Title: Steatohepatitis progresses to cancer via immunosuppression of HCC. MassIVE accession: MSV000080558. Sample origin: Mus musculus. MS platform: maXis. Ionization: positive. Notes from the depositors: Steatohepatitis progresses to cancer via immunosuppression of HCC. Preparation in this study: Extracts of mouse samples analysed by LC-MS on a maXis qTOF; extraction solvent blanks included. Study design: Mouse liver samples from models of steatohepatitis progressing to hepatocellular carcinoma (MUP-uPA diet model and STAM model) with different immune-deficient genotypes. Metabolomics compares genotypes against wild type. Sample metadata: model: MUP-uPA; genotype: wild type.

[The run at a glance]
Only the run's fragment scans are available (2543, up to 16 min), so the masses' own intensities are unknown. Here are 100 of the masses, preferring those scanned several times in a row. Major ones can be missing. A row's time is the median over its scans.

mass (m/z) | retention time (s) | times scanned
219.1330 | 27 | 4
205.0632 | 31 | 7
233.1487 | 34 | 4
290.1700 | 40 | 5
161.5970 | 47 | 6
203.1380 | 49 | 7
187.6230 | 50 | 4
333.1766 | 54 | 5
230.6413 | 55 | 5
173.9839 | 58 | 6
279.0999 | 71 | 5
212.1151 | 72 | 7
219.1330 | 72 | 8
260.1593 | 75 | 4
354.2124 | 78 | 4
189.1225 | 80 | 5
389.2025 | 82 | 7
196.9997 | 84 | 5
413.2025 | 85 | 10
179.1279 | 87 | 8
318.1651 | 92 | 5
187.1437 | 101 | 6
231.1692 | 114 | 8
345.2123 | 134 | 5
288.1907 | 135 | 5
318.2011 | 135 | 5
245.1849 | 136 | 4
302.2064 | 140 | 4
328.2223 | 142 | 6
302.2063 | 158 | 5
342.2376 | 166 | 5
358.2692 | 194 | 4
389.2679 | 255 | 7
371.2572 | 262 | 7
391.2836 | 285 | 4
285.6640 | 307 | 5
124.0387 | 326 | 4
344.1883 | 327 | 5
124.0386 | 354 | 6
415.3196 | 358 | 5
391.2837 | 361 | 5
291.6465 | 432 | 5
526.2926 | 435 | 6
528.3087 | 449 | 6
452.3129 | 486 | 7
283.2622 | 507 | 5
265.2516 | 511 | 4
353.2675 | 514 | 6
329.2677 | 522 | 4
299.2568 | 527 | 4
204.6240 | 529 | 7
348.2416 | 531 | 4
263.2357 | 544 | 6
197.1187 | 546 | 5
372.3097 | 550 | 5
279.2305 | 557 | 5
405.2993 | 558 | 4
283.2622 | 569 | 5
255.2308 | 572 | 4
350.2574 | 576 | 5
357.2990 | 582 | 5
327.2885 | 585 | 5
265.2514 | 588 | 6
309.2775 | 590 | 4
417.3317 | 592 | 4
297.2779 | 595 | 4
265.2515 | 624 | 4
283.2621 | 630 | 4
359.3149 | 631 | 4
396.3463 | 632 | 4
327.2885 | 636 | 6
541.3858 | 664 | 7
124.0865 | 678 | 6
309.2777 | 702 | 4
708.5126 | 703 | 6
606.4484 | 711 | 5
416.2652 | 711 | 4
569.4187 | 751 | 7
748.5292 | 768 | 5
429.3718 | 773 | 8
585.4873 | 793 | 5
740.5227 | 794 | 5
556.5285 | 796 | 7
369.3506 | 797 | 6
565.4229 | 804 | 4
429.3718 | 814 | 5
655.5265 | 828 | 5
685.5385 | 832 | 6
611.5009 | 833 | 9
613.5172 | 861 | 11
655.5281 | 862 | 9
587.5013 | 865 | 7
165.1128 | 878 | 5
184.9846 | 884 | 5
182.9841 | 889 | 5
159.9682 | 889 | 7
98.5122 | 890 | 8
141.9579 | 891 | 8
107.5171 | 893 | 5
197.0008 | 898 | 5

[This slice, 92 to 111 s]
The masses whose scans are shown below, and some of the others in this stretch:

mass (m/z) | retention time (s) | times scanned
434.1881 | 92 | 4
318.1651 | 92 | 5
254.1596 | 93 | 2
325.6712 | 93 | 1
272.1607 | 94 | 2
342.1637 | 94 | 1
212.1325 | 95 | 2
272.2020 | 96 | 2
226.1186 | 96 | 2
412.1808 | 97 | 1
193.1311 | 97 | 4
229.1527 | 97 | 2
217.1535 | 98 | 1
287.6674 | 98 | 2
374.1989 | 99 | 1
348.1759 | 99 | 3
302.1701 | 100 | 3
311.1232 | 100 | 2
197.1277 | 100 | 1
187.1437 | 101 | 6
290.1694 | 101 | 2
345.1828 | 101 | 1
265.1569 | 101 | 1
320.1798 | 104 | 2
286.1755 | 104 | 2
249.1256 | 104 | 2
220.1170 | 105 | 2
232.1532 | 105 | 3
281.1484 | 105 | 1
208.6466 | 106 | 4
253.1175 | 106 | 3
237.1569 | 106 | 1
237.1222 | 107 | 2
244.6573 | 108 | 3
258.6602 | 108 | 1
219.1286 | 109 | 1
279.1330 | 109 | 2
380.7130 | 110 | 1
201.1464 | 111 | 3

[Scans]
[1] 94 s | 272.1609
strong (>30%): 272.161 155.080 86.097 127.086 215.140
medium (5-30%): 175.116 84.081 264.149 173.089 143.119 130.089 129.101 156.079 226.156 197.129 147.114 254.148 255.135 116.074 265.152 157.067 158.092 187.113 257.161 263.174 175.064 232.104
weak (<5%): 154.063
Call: Losses from the precursor: NH3 to 255.135, CH2O2 to 226.156, C2H5NO2 to 197.129, C5H7NO3 to 143.119. Likely formula C12H21N3O4 ([M+H]+, ion C12H22N3O4+). This scan alone may not settle the call.

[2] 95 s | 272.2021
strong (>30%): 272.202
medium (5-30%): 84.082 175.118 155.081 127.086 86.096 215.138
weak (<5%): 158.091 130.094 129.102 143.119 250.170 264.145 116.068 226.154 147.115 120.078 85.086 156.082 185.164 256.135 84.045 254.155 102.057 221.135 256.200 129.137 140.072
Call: Low-mass fragments fit 129.137 C7H17N2+, 86.096 C5H12N+, 84.082 C5H10N+, 84.045 C4H6NO+. Often a marker: 86.096 (leucine or isoleucine immonium), 84.082 (lysine or pipecolate immonium); isomers are possible.

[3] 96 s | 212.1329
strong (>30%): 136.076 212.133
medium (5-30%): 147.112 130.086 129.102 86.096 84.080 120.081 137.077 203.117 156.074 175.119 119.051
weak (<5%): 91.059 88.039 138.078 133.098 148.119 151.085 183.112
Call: Unknown.

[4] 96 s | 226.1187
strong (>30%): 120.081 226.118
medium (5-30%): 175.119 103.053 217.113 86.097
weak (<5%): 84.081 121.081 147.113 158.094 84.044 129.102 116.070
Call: Low-mass fragments fit 120.081 C8H10N+, 86.097 C5H12N+. Often a marker: 120.081 (phenylalanine immonium); isomers are possible. Candidate ion formulas, none certain: C8H21NO4P+ 0.18.

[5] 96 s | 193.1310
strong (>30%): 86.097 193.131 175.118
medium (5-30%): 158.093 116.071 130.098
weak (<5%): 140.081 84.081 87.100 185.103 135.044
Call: Low-mass fragments fit 116.071 C5H10NO2+, 86.097 C5H12N+. Often a marker: 86.097 (leucine or isoleucine immonium); isomers are possible.

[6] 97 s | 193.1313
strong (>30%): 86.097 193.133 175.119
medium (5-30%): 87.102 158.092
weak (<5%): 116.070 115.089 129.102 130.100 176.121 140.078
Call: Likely formula C11H16N2O ([M+H]+, ion C11H17N2O+). This scan alone may not settle the call.

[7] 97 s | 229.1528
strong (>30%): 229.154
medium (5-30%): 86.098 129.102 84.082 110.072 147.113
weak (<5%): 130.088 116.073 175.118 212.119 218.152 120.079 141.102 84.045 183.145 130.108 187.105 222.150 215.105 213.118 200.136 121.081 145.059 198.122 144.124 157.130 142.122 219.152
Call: Losses from the precursor: C3H6 to 187.105. Likely formula C11H20N2O3 ([M+H]+, ion C11H21N2O3+). Likely class: Carboxylic acids and derivatives. This scan alone may not settle the call.

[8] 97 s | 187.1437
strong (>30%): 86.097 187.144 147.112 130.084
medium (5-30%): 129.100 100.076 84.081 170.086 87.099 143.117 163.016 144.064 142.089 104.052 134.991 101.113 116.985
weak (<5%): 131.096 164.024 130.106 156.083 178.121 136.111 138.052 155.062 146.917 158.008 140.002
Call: Likely formula C9H18N2O2 ([M+H]+, ion C9H19N2O2+). This scan alone may not settle the call.

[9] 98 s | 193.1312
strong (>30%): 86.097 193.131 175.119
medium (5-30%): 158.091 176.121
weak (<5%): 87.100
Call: Losses from the precursor: H2O to 175.119. Likely formula C11H16N2O ([M+H]+, ion C11H17N2O+). This scan alone may not settle the call.

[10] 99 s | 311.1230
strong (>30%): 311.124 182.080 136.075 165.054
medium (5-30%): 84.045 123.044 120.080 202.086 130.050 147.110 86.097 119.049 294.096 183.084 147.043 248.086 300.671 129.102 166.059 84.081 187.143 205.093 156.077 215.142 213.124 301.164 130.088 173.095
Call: Assigned ions: 202.086 C12H12NO2+, 182.080 C9H12NO3+, 165.054 C9H9O3+, 136.075 C8H10NO+, 123.044 C7H7O2+, 84.045 C4H6NO+. Level 3: C14H18N2O6 | [M+H]+ | Glutamyltyrosine or isomer | NC(CCC(O)=NC(Cc1ccc(O)cc1)C(=O)O)C(=O)O The isomer alpha-Glutamyl-Tyrosine (NC(CCC(=O)O)C(=O)NC(Cc1ccc(O)cc1)C(=O)O) fits about as well. Compound class: Organic acids and derivatives / Carboxylic acids and derivatives.

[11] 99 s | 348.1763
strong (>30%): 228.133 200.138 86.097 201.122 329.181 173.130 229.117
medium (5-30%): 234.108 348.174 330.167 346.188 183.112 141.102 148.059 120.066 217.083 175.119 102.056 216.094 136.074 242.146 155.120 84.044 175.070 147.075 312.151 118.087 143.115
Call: Fragments: 228.133 C10H18N3O3+, 200.138 C9H18N3O2+. Likely formula C14H25N3O7 ([M+H]+, ion C14H26N3O7+). Likely class: Polypeptides.
Ranked candidates for C14H25N3O7 [M+H]+:
Leu-Asp-Thr, CC(C)CC(N)C(=O)NC(CC(=O)O)C(=O)NC(C(=O)O)C(C)O 7%
Ile-Asp-Thr, CCC(C)C(N)C(=O)NC(CC(=O)O)C(=O)NC(C(=O)O)C(C)O 4%
not listed 89%

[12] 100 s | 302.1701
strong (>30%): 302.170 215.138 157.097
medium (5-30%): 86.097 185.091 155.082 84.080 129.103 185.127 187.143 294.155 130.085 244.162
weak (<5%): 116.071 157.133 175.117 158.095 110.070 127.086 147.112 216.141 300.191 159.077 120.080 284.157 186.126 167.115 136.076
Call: Ion formula C13H24N3O5+; adduct and structure open.

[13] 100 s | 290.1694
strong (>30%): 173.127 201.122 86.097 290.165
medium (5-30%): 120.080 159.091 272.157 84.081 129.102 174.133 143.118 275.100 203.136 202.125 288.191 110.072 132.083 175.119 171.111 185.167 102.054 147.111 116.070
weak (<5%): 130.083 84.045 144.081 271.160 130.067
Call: Fragments: 201.122 C9H17N2O3+, 173.127 C8H17N2O2+. Likely formula C12H23N3O5 ([M+H]+, ion C12H24N3O5+).

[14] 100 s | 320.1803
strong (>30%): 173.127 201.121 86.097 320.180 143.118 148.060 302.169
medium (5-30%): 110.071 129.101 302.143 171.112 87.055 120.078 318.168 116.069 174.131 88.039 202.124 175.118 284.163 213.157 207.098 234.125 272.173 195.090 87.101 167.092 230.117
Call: Assigned product ions: 201.121 C9H17N2O3+, 173.127 C8H17N2O2+, 86.097 C5H12N+. Likely formula C13H25N3O6 ([M+H]+, ion C13H26N3O6+).
Ranked candidates for C13H25N3O6 [M+H]+:
Ser-Leu-Thr, CC(C)CC(NC(=O)C(N)CO)C(=O)NC(C(=O)O)C(C)O 6%
Leu-Ser-Thr, CC(C)CC(N)C(=O)NC(CO)C(=O)NC(C(=O)O)C(C)O 4%
not listed 90%

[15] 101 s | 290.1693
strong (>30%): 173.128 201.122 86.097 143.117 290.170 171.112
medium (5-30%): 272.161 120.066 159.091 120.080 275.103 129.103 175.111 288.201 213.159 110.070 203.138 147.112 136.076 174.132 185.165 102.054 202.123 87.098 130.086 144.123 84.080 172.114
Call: Fragment formulas: 201.122 C9H17N2O3+, 173.128 C8H17N2O2+, 86.097 C5H12N+. Likely formula C12H23N3O5 ([M+H]+, ion C12H24N3O5+).

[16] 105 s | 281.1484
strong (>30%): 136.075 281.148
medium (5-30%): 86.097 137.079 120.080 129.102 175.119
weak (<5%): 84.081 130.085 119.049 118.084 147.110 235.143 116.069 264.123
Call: Fragments: 136.075 C8H10NO+, 129.102 C6H13N2O+, 120.080 C8H10N+, 86.097 C5H12N+. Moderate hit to Tyrosyl-Valine, CC(C)C(NC(=O)C(N)Cc1ccc(O)cc1)C(=O)O; C14H20N2O4 as [M+H]+. The formula is firmer than the structure. (Carboxylic acids and derivatives)

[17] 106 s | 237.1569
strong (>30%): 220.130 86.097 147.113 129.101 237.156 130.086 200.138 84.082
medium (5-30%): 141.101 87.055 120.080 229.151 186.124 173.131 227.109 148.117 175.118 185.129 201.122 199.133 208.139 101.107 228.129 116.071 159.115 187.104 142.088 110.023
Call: Losses from the precursor: NH3 to 220.130. Ion formula probably C13H21N2O2+. This scan alone may not settle the call.

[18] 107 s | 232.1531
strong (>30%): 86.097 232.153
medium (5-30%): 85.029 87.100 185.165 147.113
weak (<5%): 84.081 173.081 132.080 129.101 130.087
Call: Losses from the precursor: C6H10O4 to 86.097. Ion formula C11H22NO4+; adduct and structure open. Likely class: Carboxylic acids and derivatives. This scan alone may not settle the call.

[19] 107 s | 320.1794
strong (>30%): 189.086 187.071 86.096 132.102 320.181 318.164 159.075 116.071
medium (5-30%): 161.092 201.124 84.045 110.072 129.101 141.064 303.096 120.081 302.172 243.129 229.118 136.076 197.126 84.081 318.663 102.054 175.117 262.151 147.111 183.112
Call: Peaks explained: 189.086 C7H13N2O4+, 187.071 C7H11N2O4+. Ion formula probably C13H26N3O6+.

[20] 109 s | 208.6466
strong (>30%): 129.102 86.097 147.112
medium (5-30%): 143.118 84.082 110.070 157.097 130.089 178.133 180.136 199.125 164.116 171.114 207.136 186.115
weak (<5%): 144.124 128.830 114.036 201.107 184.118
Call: Not annotated.

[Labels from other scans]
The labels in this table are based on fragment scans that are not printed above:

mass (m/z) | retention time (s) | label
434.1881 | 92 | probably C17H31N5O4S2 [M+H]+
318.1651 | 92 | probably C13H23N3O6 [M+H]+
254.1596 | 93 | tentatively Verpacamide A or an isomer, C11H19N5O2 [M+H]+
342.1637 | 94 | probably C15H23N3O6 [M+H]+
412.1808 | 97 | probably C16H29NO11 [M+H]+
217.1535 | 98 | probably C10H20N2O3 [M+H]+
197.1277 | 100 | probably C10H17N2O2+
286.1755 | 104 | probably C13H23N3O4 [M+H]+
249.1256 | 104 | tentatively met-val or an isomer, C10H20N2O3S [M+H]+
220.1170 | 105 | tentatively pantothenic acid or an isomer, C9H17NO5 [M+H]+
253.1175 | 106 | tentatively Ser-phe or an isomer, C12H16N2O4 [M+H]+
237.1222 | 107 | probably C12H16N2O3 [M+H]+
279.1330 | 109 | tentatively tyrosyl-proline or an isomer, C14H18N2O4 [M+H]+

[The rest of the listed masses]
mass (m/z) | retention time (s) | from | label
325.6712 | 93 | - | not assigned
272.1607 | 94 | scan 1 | probably C12H21N3O4 [M+H]+
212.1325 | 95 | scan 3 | not assigned
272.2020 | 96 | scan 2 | not assigned
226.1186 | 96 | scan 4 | not assigned
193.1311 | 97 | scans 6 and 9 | probably C11H16N2O [M+H]+
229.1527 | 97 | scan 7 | probably C11H20N2O3 [M+H]+
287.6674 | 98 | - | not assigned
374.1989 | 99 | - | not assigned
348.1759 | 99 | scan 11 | probably C14H25N3O7 [M+H]+
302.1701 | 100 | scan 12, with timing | probably [M+H-H2O]+ of the molecule that gives 320.1798 (C13H25N3O6)
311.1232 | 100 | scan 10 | tentatively Glutamyltyrosine or an isomer, C14H18N2O6 [M+H]+
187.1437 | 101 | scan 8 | probably C9H18N2O2 [M+H]+
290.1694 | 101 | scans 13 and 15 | probably C12H23N3O5 [M+H]+
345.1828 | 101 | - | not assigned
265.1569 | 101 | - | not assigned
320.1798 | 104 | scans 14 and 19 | probably C13H25N3O6 [M+H]+
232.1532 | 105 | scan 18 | probably C11H22NO4+
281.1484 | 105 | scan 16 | tentatively Tyrosyl-Valine or an isomer, C14H20N2O4 [M+H]+
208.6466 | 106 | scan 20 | not assigned
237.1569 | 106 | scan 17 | tentatively C13H21N2O2+
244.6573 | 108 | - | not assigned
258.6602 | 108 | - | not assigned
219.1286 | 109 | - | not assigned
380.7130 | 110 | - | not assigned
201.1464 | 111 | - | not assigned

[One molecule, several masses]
- At 104 s, 2 masses probably come from one molecule, C13H25N3O6: 320.1798 [M+H]+ and 302.1701 [M+H-H2O]+.